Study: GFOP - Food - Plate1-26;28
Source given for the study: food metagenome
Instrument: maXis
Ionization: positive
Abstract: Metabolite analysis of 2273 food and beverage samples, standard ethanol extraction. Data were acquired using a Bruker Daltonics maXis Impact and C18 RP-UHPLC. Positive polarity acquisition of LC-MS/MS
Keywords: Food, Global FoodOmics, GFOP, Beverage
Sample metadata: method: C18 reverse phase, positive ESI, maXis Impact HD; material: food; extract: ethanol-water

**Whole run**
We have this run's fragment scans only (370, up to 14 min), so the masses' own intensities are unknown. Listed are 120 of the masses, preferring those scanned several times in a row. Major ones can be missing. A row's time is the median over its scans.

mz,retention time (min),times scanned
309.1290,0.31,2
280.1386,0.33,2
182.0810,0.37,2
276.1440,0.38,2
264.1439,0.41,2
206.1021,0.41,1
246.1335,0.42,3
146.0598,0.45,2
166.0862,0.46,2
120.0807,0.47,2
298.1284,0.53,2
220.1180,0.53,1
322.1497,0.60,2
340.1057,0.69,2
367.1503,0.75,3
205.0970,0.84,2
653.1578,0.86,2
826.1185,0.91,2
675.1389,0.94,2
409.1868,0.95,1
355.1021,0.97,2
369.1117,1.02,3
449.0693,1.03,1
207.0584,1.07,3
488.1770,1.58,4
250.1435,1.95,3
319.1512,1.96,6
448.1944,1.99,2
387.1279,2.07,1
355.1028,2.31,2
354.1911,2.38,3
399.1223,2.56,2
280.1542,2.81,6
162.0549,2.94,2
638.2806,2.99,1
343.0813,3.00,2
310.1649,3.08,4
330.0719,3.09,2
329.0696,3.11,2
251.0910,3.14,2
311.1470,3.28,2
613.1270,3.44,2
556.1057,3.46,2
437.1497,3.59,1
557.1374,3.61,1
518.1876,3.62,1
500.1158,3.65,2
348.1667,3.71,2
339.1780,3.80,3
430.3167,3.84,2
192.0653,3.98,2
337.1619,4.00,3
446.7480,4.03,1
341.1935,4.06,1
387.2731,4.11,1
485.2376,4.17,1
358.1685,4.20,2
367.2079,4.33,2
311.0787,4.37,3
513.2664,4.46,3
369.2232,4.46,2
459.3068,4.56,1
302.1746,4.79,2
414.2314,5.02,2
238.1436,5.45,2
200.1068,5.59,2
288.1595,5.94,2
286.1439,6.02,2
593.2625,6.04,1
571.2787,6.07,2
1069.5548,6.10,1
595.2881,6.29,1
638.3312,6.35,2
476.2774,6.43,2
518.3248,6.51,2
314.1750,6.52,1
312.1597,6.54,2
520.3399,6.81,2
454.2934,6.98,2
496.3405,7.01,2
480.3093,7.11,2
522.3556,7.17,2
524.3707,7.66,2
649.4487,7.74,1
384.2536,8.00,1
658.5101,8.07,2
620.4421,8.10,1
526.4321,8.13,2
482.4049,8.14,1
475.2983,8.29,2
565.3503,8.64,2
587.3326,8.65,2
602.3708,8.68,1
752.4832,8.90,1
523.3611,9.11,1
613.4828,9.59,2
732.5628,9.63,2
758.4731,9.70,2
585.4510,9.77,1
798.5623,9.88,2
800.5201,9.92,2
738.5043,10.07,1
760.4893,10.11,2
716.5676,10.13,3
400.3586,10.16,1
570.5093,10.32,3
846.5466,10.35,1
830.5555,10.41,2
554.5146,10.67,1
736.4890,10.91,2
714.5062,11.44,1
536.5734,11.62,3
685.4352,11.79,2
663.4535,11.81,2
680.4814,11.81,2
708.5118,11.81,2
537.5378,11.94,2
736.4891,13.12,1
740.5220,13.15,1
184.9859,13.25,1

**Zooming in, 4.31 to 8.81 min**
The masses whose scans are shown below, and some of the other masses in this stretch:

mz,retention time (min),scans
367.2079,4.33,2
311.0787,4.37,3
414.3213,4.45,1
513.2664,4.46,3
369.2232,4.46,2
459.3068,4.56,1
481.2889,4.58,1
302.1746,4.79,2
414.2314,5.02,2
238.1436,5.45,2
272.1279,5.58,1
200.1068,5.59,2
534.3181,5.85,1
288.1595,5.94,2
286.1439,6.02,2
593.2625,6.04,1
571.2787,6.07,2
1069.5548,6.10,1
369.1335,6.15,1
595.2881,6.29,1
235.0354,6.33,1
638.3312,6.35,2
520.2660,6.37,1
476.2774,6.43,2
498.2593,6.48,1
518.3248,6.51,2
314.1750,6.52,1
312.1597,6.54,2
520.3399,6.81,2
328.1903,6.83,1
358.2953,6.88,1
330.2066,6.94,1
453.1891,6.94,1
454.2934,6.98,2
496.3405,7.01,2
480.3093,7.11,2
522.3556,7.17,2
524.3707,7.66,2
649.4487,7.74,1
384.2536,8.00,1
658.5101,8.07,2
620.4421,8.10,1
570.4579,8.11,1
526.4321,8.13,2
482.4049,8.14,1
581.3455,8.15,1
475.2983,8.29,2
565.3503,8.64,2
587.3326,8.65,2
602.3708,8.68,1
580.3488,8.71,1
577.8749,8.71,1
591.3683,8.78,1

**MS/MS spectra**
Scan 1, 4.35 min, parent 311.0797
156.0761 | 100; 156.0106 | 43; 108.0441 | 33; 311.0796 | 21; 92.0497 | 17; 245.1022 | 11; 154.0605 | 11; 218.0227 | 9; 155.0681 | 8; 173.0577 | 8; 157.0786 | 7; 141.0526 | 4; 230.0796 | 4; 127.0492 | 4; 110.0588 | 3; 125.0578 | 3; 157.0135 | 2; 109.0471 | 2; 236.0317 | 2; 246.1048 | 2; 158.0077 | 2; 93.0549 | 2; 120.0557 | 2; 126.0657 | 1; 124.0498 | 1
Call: Likely Sulfadimethoxine, COc1cc(NS(=O)(=O)c2ccc(N)cc2)nc(OC)n1 (C12H14N4O4S, [M+H]+). (p = 0.79). Class: Benzene and substituted derivatives.
Structure candidates for C12H14N4O4S [M+H]+, most likely first: Sulfadimethoxine, COc1cc(NS(=O)(=O)c2ccc(N)cc2)nc(OC)n1, p=79%; sulphamoprine, COc1cc(OC)nc(NS(=O)(=O)c2ccc(N)cc2)n1, p=9%; Sulfadoxine, COc1ncnc(NS(=O)(=O)c2ccc(N)cc2)c1OC, p=5%; other, p=7%
Assigned peaks: 92.0497 C6H6N+ (piece *c1ccc(N)cc1); 108.0441 C6H6NO+; 154.0605 C6H8N3O2+ (piece *Nc1cc(OC)nc(OC)n1); 156.0106 C6H6NO2S+ (piece *S(=O)(=O)c1ccc(N)cc1); 156.0761 C6H10N3O2+ (piece *Nc1cc(OC)nc(OC)n1); 218.0227 C6H8N3O4S+ (piece *S(=O)(=O)Nc1cc(OC)nc(OC)n1); 245.1022 C12H13N4O2+ (H2O2S lost); 311.0796 C12H15N4O4S+ precursor

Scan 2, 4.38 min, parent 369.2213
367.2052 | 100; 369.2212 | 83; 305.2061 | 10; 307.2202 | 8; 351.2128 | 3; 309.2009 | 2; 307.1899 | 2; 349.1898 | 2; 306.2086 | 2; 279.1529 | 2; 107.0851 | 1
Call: Candidate ion formulas, none certain: C19H33N2O3S+ 0.11.

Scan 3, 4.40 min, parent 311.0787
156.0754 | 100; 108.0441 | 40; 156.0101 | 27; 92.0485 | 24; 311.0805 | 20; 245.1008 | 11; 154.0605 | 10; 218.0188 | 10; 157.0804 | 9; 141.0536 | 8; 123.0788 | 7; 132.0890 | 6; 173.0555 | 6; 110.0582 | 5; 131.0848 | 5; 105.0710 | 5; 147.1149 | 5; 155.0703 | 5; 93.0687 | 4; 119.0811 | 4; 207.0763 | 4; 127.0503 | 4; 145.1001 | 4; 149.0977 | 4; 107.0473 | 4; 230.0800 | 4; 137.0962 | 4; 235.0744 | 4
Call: By mass alone: 173.0555 C6H9N2O4+, 154.0605 C6H8N3O2+, 131.0848 C10H11+, 108.0441 C6H6NO+.

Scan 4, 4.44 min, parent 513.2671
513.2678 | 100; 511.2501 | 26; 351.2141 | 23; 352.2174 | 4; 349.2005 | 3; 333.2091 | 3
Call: Best ion formula, uncertain: C24H42NaO10+.

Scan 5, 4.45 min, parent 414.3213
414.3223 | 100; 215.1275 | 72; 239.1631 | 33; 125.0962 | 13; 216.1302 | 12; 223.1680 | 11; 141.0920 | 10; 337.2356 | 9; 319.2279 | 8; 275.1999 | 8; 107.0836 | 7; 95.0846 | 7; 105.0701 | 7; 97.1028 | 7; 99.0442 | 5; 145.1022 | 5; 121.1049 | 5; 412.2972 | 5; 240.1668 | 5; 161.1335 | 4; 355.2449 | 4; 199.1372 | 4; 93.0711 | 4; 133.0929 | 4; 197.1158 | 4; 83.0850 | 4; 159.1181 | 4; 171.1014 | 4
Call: Composition C23H44NO5+; not identified further. (p = 0.90).
Assigned peaks: 83.0850 C6H11+; 95.0846 C7H11+; 99.0442 C5H7O2+; 105.0701 C8H9+; 125.0962 C8H13O+; 171.1014 C9H15O3+; 215.1275 C11H19O4+; 239.1631 C14H23O3+; 337.2356 C20H33O4+; 414.3223 C23H44NO5+ precursor

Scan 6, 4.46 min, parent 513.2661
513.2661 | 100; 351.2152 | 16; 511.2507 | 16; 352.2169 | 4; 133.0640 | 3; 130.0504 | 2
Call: Best ion formula, uncertain: C24H42NaO10+.

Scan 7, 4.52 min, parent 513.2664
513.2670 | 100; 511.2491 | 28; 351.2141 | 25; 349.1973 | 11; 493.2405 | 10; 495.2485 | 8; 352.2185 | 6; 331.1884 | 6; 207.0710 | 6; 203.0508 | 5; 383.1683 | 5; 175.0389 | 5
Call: Best ion formula, uncertain: C24H42NaO10+.

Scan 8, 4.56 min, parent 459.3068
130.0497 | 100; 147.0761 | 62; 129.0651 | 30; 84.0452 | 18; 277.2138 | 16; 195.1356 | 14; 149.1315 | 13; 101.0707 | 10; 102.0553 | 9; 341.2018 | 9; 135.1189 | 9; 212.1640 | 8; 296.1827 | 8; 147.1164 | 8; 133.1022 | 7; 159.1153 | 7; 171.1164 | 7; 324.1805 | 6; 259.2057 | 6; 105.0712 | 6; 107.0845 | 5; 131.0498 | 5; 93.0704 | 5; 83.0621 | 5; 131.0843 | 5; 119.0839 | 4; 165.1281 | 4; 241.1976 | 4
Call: Likely formula C23H42N2O7 ([M+H]+, ion C23H43N2O7+). (p = 0.93). Class: Carboxylic acids and derivatives.
Assigned peaks: 84.0452 C4H6NO+; 93.0704 C7H9+; 101.0707 C4H9N2O+; 102.0553 C4H8NO2+; 107.0845 C8H11+; 129.0651 C5H9N2O2+; 130.0497 C5H8NO3+; 131.0498 C9H7O+; 147.0761 C5H11N2O3+; 147.1164 C11H15+; 149.1315 C11H17+; 165.1281 C11H17O+; 171.1164 C13H15+; 212.1640 C12H22NO2+

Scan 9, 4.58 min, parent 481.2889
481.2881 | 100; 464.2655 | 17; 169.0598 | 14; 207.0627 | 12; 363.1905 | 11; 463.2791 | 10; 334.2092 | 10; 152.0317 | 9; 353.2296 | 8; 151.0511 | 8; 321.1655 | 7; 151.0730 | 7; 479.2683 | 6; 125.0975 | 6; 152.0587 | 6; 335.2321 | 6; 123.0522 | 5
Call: Elutes with scan 8, and the two masses fit one molecule, C23H42N2O7, as [M+H]+ there and [M+Na]+ here. That would make the ion C23H42N2NaO7+.
Assigned peaks: 123.0522 C4H8N2NaO+; 151.0730 C7H12NaO2+; 152.0317 C5H7NNaO3+; 169.0598 C7H9N2O3+; 207.0627 C9H12NaO4+; 321.1655 C13H25N2O7+; 335.2321 C19H31N2O3+; 353.2296 C18H34NaO5+; 463.2791 C23H40N2NaO6+ (H2O lost); 481.2881 C23H42N2NaO7+ precursor

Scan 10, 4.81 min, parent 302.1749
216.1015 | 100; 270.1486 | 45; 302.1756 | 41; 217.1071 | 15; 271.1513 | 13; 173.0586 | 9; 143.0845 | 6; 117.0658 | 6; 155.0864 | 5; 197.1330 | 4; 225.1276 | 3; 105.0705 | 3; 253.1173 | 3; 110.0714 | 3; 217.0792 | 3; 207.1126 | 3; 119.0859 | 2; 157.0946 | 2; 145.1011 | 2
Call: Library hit: Spirotetramat BYI08330-enol; C18H23NO3; [M+H]+; COC1CCC2(CC1)NC(=O)C(c1cc(C)ccc1C)=C2O.
Assigned peaks: 119.0859 C9H11+; 143.0845 C11H11+; 173.0586 C11H9O2+; 197.1330 C15H17+; 216.1015 C13H14NO2+ (C5H10O lost); 225.1276 C16H17O+ (C2H7NO2 lost); 270.1486 C17H20NO2+ (CH4O lost); 302.1756 C18H24NO3+ precursor

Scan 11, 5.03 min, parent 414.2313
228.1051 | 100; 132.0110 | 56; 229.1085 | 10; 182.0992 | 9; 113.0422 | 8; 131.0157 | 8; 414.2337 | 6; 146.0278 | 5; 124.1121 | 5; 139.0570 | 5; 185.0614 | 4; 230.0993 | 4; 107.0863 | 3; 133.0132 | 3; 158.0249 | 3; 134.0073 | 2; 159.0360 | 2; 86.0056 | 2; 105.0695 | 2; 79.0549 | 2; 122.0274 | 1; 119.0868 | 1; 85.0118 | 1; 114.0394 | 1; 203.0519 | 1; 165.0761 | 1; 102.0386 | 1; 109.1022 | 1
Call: Candidate ion formulas, none certain: C21H36NO5S+ 0.48.

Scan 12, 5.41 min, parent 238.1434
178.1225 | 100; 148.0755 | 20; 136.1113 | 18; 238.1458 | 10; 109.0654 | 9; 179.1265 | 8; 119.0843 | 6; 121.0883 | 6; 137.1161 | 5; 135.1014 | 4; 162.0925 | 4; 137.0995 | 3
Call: Likely formula C13H19NO3 ([M+H]+, ion C13H20NO3+). (p = 0.85).
Assigned peaks: 109.0654 C7H9O+; 136.1113 C9H14N+; 148.0755 C9H10NO+ (C4H10O2 lost); 178.1225 C11H16NO+ (C2H4O2 lost); 238.1458 C13H20NO3+ precursor

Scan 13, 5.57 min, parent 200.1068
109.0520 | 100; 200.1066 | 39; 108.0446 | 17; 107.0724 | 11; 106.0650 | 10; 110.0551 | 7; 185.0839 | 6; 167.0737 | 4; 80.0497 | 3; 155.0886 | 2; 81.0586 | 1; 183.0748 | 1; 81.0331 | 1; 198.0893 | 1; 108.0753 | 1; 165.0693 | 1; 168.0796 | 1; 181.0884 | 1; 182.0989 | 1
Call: Tentatively 3-(4-methylanilino)phenol, Cc1ccc(Nc2cccc(O)c2)cc1 or a related isomer (C13H13NO, [M+H]+). (p = 0.51). Class: Benzene and substituted derivatives.
Assigned peaks: 106.0650 C7H8N+ (C6H6O lost); 107.0724 C7H9N+•; 108.0446 C6H6NO+ (C7H8 lost); 109.0520 C6H7NO+•; 200.1066 C13H14NO+ precursor

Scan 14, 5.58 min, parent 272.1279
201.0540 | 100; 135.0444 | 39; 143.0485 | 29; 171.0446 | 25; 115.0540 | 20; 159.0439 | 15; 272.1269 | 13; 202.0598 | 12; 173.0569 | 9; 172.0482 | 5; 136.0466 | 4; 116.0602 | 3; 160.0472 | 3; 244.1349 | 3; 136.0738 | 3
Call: [M+H]+ of Piperyline (C16H17NO3); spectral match. O=C(C=CC=Cc1ccc2c(c1)OCO2)N1CCCC1.
Assigned peaks: 115.0540 C9H7+; 135.0444 C8H7O2+; 143.0485 C10H7O+; 159.0439 C10H7O2+; 171.0446 C11H7O2+; 201.0540 C12H9O3+ (piece *C(=O)C=CC=Cc1ccc2c(c1)OCO2); 272.1269 C16H18NO3+ precursor

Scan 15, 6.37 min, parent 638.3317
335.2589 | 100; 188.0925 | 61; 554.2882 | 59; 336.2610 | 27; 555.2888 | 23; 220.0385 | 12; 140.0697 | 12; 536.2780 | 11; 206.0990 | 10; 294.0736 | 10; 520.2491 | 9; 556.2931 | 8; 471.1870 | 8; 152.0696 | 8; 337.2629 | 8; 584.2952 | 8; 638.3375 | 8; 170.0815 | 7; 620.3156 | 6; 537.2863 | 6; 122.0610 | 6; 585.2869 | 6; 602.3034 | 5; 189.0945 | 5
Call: Tentatively Hexosyl LPE 18:3, CCC=CCC=CCC=CCCCCCCCC(=O)OC(CO)COP(=O)(O)OCCNC1OC(CO)C(O)C(O)C1O or a related isomer (C29H52NO12P, [M+H]+). (p = 0.57). Class: Glycerophospholipids.
Structure candidates for C29H52NO12P [M+H]+, most likely first: Hexosyl LPE 18:3, CCC=CCC=CCC=CCCCCCCCC(=O)OC(CO)COP(=O)(O)OCCNC1OC(CO)C(O)C(O)C1O, p=19%; CCC=CCC=CCC=CCCCCCCCC(=O)OCC(O)COP(=O)(O)OCCNCC1(O)OCC(O)C(O)C1O (in silico), p=7%; CCC=CCC=CCC=CCCCCCCCC(=O)OC(CO)COP(=O)(O)OCCNCC1(O)OCC(O)C(O)C1O (in silico), p=4%; other, p=70%
Assigned peaks: 140.0697 C7H10NO2+; 152.0696 C8H10NO2+; 170.0815 C8H12NO3+; 188.0925 C8H14NO4+; 294.0736 C10H17NO7P+; 335.2589 C21H35O3+; 520.2491 C20H43NO12P+; 536.2780 C28H43NO7P+; 554.2882 C28H45NO8P+

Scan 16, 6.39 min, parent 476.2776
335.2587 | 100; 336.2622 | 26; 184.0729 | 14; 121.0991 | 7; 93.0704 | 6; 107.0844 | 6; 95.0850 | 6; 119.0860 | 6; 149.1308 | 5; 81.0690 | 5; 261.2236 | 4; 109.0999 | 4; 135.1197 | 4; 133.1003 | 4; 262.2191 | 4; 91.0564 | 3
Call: Composition C23H43NO7P+; not identified further. (p = 0.90). Class: Glycerophospholipids. A better scan would help confirm this.
Assigned peaks: 81.0690 C6H9+; 93.0704 C7H9+; 95.0850 C7H11+; 119.0860 C9H11+; 184.0729 C5H15NO4P+; 335.2587 C21H35O3+

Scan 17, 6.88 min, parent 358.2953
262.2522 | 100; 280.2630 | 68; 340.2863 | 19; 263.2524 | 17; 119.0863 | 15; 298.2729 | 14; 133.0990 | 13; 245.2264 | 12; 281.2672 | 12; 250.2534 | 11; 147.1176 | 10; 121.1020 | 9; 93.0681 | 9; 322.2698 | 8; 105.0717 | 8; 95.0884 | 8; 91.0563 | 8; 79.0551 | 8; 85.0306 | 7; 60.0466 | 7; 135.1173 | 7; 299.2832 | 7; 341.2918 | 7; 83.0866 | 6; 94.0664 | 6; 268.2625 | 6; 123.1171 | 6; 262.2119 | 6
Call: Neutral losses: C2H4O2 to 298.2729. Candidate ion formulas, none certain: C20H40NO4+ 0.90. Top candidate: [M+H]+ of C20H39NO4. Under C20H40NO4+: fragments: 298.2729 C18H36NO2+, 280.2630 C18H34NO+, 268.2625 C17H34NO+, 262.2522 C18H32N+, 250.2534 C17H32N+, 245.2264 C18H29+, 147.1176 C11H15+, 135.1173 C10H15+, 123.1171 C9H15+, 121.1020 C9H13+, 119.0863 C9H11+, 79.0551 C6H7+.

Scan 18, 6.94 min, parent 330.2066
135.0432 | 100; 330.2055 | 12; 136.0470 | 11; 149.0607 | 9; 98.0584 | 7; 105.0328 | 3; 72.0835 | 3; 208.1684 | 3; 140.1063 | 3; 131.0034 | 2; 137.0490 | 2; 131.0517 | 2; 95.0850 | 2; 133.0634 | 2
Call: Composition C20H28NO3+; not identified further. (p = 1.00). Class: Benzodioxoles.
Assigned peaks: 135.0432 C8H7O2+; 330.2055 C20H28NO3+ precursor

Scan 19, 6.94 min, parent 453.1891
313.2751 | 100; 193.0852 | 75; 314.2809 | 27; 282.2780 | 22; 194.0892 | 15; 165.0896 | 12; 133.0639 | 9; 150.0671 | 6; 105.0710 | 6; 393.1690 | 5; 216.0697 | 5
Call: Best ion formula, uncertain: C24H30NaO7+. Much of the strong signal is not assigned to this ion.

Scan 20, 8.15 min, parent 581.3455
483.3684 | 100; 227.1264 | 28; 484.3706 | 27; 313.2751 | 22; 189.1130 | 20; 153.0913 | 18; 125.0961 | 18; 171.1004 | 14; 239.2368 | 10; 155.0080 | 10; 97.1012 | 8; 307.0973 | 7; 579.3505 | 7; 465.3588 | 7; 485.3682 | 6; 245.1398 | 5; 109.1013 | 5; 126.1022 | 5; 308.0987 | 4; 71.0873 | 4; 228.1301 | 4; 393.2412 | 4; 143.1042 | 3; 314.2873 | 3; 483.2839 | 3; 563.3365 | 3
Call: Neutral losses: H3PO4 to 483.3684. By mass alone: 153.0913 C9H13O2+, 125.0961 C8H13O+, 109.1013 C8H13+, 97.1012 C7H13+.

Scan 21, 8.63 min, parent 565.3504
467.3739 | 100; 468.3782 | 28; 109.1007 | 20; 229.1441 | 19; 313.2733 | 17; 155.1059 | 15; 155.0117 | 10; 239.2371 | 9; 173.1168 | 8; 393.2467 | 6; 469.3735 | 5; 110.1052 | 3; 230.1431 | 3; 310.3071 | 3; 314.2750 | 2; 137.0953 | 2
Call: Probably PA 25:1;O, C28H53O9P, as [M+H]+. (p = 0.78).
Assigned peaks: 109.1007 C8H13+; 155.1059 C9H15O2+; 173.1168 C9H17O3+; 229.1441 C12H21O4+; 239.2371 C16H31O+; 313.2733 C19H37O3+; 467.3739 C28H51O5+ (H3PO4 lost)

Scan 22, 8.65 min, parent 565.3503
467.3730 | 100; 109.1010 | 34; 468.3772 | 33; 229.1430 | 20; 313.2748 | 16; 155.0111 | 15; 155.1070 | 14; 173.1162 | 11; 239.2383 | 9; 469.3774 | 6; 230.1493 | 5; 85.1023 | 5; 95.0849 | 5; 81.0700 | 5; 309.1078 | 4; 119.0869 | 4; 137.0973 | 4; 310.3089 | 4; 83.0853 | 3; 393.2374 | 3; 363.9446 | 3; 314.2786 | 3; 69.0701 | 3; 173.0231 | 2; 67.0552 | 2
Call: Probably PA 25:1;O, C28H53O9P, as [M+H]+. (p = 0.77).
Assigned peaks: 81.0700 C6H9+; 95.0849 C7H11+; 109.1010 C8H13+; 155.0111 C3H8O5P+; 155.1070 C9H15O2+; 173.1162 C9H17O3+; 229.1430 C12H21O4+; 467.3730 C28H51O5+ (H3PO4 lost)

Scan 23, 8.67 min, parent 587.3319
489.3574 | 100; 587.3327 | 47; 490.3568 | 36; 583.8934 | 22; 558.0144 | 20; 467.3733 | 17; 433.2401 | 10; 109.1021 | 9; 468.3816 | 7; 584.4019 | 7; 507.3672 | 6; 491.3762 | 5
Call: Appears at about the same time as scan 21, and together they fit one molecule, C28H53O9P, as [M+H]+ there and [M+Na]+ here. So this ion is probably C28H53NaO9P+.

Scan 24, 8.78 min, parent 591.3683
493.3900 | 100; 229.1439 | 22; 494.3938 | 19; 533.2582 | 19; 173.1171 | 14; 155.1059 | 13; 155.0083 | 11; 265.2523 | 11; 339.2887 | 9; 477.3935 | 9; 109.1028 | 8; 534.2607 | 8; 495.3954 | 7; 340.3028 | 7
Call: Tentatively the lipid PA 27:2;O (C30H55O9P, [M+H]+). (p = 0.64).
Assigned peaks: 155.1059 C9H15O2+; 173.1171 C9H17O3+; 229.1439 C12H21O4+; 265.2523 C18H33O+; 339.2887 C21H39O3+; 493.3900 C30H53O5+ (H3PO4 lost)

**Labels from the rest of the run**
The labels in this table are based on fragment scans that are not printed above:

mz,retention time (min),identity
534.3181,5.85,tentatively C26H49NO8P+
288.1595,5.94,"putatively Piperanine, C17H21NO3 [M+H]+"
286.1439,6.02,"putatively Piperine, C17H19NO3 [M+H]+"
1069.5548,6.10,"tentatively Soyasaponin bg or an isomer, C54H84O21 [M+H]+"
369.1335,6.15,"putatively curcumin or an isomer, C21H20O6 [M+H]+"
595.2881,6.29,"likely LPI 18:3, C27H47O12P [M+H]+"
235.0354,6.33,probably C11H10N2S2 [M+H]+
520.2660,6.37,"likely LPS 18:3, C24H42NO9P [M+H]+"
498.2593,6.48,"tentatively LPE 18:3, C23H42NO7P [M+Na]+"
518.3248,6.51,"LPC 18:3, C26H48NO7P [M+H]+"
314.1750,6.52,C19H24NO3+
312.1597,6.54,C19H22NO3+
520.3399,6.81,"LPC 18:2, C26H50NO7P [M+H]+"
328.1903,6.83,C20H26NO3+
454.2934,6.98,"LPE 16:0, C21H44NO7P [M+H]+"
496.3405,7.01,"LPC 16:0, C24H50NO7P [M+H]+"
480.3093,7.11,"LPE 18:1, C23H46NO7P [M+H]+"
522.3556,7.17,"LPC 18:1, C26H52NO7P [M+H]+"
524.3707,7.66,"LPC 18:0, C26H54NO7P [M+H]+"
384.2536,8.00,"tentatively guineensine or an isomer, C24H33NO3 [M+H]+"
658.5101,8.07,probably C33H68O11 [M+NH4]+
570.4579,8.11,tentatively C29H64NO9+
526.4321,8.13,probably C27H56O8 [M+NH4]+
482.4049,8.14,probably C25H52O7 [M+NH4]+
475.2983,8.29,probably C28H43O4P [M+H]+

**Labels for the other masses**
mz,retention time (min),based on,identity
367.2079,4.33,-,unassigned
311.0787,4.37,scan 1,"likely Sulfadimethoxine, C12H14N4O4S [M+H]+, often an added standard"
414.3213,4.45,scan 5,C23H44NO5+
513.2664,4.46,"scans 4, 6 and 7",tentatively C24H42NaO10+
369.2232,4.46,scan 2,unassigned
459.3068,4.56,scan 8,probably C23H42N2O7 [M+H]+
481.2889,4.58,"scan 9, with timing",probably [M+Na]+ of the molecule that gives 459.3068 (C23H42N2O7)
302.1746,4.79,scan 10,"putatively Spirotetramat BYI08330-enol, C18H23NO3 [M+H]+"
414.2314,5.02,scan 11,unassigned
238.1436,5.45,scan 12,probably C13H19NO3 [M+H]+
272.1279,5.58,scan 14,"putatively Piperyline, C16H17NO3 [M+H]+"
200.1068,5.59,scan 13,"tentatively 3-(4-methylanilino)phenol or an isomer, C13H13NO [M+H]+"
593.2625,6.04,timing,probably [2M+Na]+ of the molecule that gives 286.1439 (putatively Piperine)
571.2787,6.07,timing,probably [2M+H]+ of the molecule that gives 286.1439 (putatively Piperine)
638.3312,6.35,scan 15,"tentatively Hexosyl LPE 18:3 or an isomer, C29H52NO12P [M+H]+"
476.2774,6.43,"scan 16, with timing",probably [M+H]+ of the molecule that gives 498.2593 (tentatively LPE 18:3)
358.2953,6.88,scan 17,unassigned
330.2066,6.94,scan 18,C20H28NO3+
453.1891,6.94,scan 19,tentatively C24H30NaO7+ (the spectrum may be mixed)
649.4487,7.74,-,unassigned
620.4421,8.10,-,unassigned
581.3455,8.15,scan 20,unassigned
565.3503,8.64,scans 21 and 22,"likely PA 25:1;O, C28H53O9P [M+H]+"
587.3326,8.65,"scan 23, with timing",probably [M+Na]+ of the molecule that gives 565.3503 (likely PA 25:1;O)
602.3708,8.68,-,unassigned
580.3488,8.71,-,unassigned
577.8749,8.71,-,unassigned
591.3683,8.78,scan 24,"tentatively PA 27:2;O, C30H55O9P [M+H]+"

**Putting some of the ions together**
- At 4.56 min, 2 masses probably come from one molecule, C23H42N2O7: 459.3068 [M+H]+ and 481.2889 [M+Na]+.
- At 6.02 min, 3 masses probably come from one molecule, putatively Piperine (C17H19NO3): 286.1439 [M+H]+, 571.2787 [2M+H]+ and 593.2625 [2M+Na]+.
- At 6.48 min, 2 masses probably come from one molecule, tentatively LPE 18:3 (C23H42NO7P): 498.2593 [M+Na]+ and 476.2774 [M+H]+.
- At 8.64 min, 2 masses probably come from one molecule, likely PA 25:1;O (C28H53O9P): 565.3503 [M+H]+ and 587.3326 [M+Na]+.